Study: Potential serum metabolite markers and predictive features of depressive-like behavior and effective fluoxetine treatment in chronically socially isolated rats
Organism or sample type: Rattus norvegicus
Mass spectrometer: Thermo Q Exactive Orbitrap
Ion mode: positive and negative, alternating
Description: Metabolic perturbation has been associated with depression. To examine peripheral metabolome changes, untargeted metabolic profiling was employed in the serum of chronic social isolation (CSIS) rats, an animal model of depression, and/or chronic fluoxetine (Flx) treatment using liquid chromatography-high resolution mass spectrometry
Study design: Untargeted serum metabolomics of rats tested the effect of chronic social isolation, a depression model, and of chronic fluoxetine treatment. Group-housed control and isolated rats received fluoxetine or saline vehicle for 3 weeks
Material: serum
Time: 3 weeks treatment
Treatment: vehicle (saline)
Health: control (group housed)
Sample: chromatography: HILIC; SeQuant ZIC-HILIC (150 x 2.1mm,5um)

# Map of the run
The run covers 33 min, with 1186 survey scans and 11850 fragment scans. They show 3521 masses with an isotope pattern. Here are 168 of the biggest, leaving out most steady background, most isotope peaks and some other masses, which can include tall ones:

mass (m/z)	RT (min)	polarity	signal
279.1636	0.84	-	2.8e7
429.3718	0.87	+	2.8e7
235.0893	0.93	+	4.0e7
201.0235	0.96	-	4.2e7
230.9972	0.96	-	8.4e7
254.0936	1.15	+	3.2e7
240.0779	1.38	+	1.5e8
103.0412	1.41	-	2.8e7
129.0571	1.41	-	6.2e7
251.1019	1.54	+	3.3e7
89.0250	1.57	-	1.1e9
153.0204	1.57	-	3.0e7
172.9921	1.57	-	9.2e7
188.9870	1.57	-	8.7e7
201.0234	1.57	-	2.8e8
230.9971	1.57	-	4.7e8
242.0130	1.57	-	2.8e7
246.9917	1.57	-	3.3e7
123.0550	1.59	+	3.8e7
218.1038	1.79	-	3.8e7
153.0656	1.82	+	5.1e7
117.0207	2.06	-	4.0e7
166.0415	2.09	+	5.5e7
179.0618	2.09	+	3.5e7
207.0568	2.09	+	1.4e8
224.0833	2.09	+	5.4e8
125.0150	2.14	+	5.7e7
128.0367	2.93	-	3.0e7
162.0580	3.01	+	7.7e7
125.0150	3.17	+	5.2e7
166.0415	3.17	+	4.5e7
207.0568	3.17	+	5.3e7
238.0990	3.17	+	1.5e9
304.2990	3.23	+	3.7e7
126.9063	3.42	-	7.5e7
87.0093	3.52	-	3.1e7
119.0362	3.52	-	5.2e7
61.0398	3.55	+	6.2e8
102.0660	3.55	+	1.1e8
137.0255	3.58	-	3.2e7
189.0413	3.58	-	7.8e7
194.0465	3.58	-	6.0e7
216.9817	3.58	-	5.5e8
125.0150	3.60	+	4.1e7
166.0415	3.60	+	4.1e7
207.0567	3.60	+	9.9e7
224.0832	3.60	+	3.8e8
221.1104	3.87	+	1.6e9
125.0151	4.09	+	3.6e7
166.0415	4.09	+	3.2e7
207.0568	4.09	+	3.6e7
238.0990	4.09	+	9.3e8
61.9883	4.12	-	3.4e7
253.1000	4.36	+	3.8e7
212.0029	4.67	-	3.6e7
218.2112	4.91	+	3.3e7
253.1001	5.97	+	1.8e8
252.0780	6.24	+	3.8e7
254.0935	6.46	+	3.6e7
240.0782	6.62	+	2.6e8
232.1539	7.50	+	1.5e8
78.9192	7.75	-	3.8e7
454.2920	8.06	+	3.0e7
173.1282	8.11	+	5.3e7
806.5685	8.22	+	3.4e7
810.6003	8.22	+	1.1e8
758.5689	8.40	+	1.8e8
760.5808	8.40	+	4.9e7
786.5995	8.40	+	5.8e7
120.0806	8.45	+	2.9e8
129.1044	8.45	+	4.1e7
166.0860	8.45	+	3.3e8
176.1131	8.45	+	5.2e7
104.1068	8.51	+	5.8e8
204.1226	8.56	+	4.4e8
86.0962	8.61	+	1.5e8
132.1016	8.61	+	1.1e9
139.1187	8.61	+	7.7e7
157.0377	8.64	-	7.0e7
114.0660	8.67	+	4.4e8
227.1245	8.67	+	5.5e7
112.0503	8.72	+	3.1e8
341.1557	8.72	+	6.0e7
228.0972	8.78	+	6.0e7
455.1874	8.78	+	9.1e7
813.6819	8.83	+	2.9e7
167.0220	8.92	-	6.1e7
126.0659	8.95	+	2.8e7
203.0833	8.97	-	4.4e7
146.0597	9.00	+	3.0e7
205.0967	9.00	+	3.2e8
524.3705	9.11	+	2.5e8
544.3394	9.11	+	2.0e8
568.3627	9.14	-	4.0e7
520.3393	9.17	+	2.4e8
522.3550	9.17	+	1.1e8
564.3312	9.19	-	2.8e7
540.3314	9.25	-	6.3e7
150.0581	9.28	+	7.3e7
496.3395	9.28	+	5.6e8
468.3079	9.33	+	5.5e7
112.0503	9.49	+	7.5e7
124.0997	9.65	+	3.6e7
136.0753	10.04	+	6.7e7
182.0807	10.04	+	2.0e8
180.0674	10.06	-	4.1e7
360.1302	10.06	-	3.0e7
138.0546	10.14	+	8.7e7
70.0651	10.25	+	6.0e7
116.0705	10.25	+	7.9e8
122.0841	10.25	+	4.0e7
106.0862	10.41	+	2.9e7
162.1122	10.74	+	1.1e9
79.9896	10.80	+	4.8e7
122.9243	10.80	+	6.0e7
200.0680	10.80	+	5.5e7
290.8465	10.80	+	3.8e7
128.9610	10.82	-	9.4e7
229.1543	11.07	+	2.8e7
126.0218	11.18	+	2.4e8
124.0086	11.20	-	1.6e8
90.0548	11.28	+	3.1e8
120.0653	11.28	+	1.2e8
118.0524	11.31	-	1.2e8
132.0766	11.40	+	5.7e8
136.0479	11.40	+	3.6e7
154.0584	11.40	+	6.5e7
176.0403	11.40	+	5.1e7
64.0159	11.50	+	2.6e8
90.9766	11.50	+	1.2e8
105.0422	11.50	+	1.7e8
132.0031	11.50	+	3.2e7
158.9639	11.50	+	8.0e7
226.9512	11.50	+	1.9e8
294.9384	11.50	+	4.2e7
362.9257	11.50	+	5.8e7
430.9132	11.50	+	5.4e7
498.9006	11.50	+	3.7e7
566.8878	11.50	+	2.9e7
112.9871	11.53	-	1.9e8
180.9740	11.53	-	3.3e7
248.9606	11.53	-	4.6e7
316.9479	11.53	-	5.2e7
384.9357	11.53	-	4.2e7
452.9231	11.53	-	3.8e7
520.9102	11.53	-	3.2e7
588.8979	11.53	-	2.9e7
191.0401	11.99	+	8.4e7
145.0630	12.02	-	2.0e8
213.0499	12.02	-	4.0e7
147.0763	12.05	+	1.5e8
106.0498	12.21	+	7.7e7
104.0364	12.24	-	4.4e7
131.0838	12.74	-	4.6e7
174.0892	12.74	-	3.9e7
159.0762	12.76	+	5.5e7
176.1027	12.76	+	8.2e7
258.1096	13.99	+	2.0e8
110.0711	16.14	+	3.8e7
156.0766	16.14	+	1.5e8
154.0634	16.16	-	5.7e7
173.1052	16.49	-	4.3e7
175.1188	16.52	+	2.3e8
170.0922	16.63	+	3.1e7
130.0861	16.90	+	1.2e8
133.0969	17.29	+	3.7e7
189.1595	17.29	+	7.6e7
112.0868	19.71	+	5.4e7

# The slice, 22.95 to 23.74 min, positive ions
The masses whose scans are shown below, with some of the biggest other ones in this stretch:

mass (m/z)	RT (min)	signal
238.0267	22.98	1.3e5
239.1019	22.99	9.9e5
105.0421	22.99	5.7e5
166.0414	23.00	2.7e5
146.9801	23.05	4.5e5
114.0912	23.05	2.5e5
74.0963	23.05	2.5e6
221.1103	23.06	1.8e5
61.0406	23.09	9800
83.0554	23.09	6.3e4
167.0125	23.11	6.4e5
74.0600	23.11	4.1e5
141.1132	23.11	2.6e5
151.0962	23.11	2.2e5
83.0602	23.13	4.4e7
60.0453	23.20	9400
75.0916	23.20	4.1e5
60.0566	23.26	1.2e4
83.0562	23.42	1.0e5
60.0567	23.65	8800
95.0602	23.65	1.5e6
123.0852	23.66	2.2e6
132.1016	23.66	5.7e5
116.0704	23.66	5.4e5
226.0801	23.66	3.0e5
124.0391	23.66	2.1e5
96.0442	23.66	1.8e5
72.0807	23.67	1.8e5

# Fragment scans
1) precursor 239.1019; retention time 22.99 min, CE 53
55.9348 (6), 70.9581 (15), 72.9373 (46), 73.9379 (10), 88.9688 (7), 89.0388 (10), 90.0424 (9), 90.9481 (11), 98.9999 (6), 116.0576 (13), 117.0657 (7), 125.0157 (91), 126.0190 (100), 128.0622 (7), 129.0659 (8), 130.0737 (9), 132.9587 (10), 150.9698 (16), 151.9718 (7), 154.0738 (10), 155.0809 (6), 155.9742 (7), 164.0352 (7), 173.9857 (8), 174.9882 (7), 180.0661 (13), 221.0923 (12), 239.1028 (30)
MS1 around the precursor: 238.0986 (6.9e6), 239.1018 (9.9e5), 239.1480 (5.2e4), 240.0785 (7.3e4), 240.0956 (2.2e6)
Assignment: The ion is C13H17ClNO+. What was isolated is the M+1 isotope of that ion.

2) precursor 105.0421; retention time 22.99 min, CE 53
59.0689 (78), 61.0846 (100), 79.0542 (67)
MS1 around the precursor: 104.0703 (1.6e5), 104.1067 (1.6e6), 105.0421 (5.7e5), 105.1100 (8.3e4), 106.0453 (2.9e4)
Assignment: The ion is C4H6N2Na+. Another ion of the same compound would help confirm this.

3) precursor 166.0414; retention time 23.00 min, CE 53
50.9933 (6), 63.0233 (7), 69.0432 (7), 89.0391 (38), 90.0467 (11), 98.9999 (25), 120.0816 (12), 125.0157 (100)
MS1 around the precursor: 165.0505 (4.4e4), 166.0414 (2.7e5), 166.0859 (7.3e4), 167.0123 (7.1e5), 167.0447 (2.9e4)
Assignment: The ion is C9H9ClN+. Class: Benzene and substituted derivatives.

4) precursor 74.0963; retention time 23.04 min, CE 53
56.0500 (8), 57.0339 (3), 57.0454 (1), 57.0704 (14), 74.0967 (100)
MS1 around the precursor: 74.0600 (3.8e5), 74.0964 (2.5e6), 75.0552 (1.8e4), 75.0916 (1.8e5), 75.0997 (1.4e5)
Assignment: The ion is C4H12N+.

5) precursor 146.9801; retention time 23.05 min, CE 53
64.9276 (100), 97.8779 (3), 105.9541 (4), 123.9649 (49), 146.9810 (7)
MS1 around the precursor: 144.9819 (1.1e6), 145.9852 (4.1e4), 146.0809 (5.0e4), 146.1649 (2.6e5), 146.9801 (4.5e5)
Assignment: Reads as inorganic or metal-containing ion.

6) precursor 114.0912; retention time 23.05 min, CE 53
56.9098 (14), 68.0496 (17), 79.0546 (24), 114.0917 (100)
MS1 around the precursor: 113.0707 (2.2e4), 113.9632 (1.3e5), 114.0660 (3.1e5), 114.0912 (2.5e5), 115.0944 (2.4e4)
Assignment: Assigned ions: 79.0546 C6H7+, 68.0496 C4H6N+. The ion is C6H12NO+.
Structure candidates for C6H11NO [M+H]+, most likely first:
  8-oxa-3-azabicyclo[3.2.1]octane, C1CC2CNCC1O2, p=12%
  3-oxa-8-azabicyclo[3.2.1]octane, C1CC2COCC1N2, p=7%
  7-oxabicyclo[2.2.1]heptan-2-amine, NC1CC2CCC1O2, p=6%
  2-hydroxy-2-azaspiro[3.3]heptane, ON1CC2(CCC2)C1, p=3%
  other, p=72%

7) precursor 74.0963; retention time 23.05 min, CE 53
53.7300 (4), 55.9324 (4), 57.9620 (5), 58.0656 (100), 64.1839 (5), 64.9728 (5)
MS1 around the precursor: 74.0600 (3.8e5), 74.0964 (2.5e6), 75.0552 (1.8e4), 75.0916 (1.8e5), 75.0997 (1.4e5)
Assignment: The ion is C4H12N+.
Structure candidates, most likely first:
  Sec-Butylamine, CCC(C)N as [M+H]+, p=15%
  Diethylamine, CCNCC as [M+H]+, p=13%
  N-Butylamine, CCCCN as [M+H]+, p=13%
  Isobutylamine, CC(C)CN as [M+H]+, p=10%
  Tetramethylammonium, C[N+](C)(C)C as [M]+, p=10%
  other, p=39%

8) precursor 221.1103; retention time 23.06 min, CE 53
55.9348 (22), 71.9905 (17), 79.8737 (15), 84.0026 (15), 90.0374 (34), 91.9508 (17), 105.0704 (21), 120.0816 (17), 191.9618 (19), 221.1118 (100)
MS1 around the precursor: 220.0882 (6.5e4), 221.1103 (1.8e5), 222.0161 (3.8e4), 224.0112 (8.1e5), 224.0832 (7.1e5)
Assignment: Fragment formulas: 105.0704 C8H9+, 90.0374 C3H8NS+, 71.9905 C2H2NS+. Tentatively Xylazine, Cc1cccc(C)c1NC1=NCCCS1 (C12H16N2S, [M+H]+). Class: Benzene and substituted derivatives.
Structure candidates for C12H16N2S [M+H]+, most likely first:
  Xylazine, Cc1cccc(C)c1NC1=NCCCS1, p=64%
  Cc1ccc(CNC2=NCCCS2)cc1, p=3%
  other, p=33%

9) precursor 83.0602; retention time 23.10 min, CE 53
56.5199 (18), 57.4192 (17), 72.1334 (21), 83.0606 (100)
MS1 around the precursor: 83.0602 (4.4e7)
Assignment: The ion is C4H7N2+. This scan alone may not settle the call.

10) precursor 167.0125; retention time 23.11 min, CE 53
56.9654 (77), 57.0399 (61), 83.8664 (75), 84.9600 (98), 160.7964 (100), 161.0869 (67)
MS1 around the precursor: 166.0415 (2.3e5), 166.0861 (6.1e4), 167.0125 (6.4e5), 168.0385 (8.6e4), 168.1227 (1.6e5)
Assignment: Reads as inorganic or metal-containing ion.

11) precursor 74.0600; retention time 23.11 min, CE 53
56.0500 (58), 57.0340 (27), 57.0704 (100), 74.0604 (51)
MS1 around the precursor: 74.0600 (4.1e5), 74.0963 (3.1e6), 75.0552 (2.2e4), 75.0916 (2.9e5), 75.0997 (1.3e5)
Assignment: C3H8NO+; most likely C3H7NO as [M+H]+. No structure assigned. The spectrum may be mixed.

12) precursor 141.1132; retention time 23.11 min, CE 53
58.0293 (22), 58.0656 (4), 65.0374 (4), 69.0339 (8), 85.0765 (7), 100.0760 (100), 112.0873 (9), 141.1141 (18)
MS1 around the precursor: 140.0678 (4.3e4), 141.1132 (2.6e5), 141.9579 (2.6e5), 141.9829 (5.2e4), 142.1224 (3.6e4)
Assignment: Assigned product ions: 112.0873 C5H10N3+, 85.0765 C4H9N2+, 58.0656 C3H8N+. The ion is C6H13N4+. Much of the strong signal is not assigned to this ion.

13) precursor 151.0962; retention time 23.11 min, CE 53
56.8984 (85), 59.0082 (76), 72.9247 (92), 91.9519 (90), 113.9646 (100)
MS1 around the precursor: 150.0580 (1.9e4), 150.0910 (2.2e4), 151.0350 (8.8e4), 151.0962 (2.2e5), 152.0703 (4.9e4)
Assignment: C6H15O4+; most likely C6H14O4 as [M+H]+. No structure assigned. Much of the strong signal is not assigned to this ion.

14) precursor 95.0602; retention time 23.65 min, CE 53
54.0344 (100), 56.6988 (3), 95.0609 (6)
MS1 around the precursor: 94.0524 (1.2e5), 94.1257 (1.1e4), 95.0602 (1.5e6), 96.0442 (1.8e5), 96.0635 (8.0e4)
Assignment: The ion is C5H7N2+. This scan alone may not settle the call.

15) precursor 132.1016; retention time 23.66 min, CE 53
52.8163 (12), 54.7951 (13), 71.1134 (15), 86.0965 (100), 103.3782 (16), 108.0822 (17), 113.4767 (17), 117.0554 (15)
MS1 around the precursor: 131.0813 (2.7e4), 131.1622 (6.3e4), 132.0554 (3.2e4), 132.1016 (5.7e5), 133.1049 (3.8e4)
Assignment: C6H14NO2+; most likely C6H13NO2 as [M+H]+. No structure assigned. Much of the strong signal is not assigned to this ion.

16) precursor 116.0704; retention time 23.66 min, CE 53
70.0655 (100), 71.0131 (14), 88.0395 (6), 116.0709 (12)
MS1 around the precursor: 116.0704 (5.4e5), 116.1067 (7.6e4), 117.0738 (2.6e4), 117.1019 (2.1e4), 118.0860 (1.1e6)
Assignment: Assigned product ions: 88.0395 C3H6NO2+, 71.0131 C3H3O2+, 70.0655 C4H8N+. Tentatively Proline, O=C(O)C1CCCN1 (C5H9NO2, [M+H]+).
Structure candidates for C5H9NO2 [M+H]+, most likely first:
  Proline, O=C(O)C1CCCN1, p=59%
  other, p=41%

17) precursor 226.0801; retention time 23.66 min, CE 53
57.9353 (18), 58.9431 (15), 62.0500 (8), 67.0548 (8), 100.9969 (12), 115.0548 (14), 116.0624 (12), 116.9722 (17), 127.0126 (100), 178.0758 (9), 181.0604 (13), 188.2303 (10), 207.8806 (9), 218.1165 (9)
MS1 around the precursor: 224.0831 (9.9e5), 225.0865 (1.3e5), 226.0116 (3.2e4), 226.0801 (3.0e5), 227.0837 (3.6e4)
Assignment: The ion is C12H15ClNO+. What was isolated is the M+2 isotope of that ion.

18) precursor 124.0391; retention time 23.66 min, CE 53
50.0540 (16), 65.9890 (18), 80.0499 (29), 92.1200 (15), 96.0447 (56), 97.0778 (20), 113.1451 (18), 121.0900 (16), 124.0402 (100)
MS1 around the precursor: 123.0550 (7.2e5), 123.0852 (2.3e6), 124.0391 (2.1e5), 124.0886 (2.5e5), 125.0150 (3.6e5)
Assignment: Fragments: 96.0447 C5H6NO+, 80.0499 C5H6N+. Tentatively nicotinic acid, O=C(O)c1cccnc1 (C6H5NO2, [M+H]+). The spectrum may be mixed.

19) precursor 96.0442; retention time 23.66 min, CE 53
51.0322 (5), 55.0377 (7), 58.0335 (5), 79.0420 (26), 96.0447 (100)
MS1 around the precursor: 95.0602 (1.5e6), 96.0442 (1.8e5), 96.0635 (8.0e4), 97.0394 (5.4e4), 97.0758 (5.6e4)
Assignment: C5H6NO+; most likely C5H5NO as [M+H]+. No structure assigned.
Structure candidates for C5H5NO [M+H]+, most likely first:
  Pyridine-N-oxide, [O-][n+]1ccccc1, p=17%
  [O-]C1C=CC=[N+]=C1, p=6%
  N-methylcycloprop-2-yne-1-carboxamide, CNC(=O)C1C#C1, p=5%
  other, p=72%

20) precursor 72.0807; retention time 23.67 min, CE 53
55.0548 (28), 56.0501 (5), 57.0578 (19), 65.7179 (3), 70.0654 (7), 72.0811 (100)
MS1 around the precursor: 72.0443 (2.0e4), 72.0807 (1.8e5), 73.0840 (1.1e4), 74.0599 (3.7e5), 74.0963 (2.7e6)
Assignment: The ion is C4H10N+.

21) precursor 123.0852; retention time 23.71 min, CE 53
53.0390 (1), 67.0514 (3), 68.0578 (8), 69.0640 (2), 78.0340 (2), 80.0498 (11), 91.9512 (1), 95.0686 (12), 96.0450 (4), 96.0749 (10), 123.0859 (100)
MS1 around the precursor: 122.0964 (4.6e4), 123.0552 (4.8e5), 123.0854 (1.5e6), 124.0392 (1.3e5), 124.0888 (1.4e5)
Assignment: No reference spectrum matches. No formula scored well. Losses from the precursor: HCN to 96.0749.

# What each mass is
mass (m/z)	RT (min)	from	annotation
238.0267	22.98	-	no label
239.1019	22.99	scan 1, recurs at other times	perhaps an isotope peak of C13H17ClNO+ (perhaps background, or a peak's tail)
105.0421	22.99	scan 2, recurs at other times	probably C4H6N2Na+ (perhaps background, or a peak's tail)
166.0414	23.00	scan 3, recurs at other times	C9H9ClN+ (perhaps background, or a peak's tail)
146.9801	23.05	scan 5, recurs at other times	probably an inorganic or metal-containing ion (perhaps background, or a peak's tail)
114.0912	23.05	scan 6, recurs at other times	C6H12NO+ (perhaps background, or a peak's tail)
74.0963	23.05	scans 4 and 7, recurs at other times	C4H12N+ (perhaps background, or a peak's tail)
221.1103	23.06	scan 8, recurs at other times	tentatively Xylazine, C12H16N2S [M+H]+ (perhaps background, or a peak's tail)
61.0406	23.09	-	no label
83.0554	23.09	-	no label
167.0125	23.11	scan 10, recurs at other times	probably an inorganic or metal-containing ion (perhaps background, or a peak's tail)
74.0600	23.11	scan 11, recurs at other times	probably C3H7NO [M+H]+ (the spectrum may be mixed) (perhaps background, or a peak's tail)
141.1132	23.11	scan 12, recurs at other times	probably C6H13N4+ (the spectrum may be mixed) (perhaps background, or a peak's tail)
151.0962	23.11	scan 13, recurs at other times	probably C6H14O4 [M+H]+ (the spectrum may be mixed) (perhaps background, or a peak's tail)
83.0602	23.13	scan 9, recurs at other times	probably C4H7N2+ (perhaps background, or a peak's tail)
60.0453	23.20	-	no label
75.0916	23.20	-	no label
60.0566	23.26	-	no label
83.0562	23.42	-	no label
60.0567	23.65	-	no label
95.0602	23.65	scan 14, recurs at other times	probably C5H7N2+ (perhaps background, or a peak's tail)
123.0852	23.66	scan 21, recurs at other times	no label (perhaps background, or a peak's tail)
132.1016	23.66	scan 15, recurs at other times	probably C6H13NO2 [M+H]+ (the spectrum may be mixed) (perhaps background, or a peak's tail)
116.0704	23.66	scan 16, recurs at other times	tentatively Proline, C5H9NO2 [M+H]+ (perhaps background, or a peak's tail)
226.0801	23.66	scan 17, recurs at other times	perhaps an isotope peak of C12H15ClNO+ (perhaps background, or a peak's tail)
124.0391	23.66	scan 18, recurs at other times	tentatively nicotinic acid, C6H5NO2 [M+H]+ (the spectrum may be mixed) (perhaps background, or a peak's tail)
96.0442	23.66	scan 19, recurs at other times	probably C5H5NO [M+H]+ (perhaps background, or a peak's tail)
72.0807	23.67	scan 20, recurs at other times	C4H10N+ (perhaps background, or a peak's tail)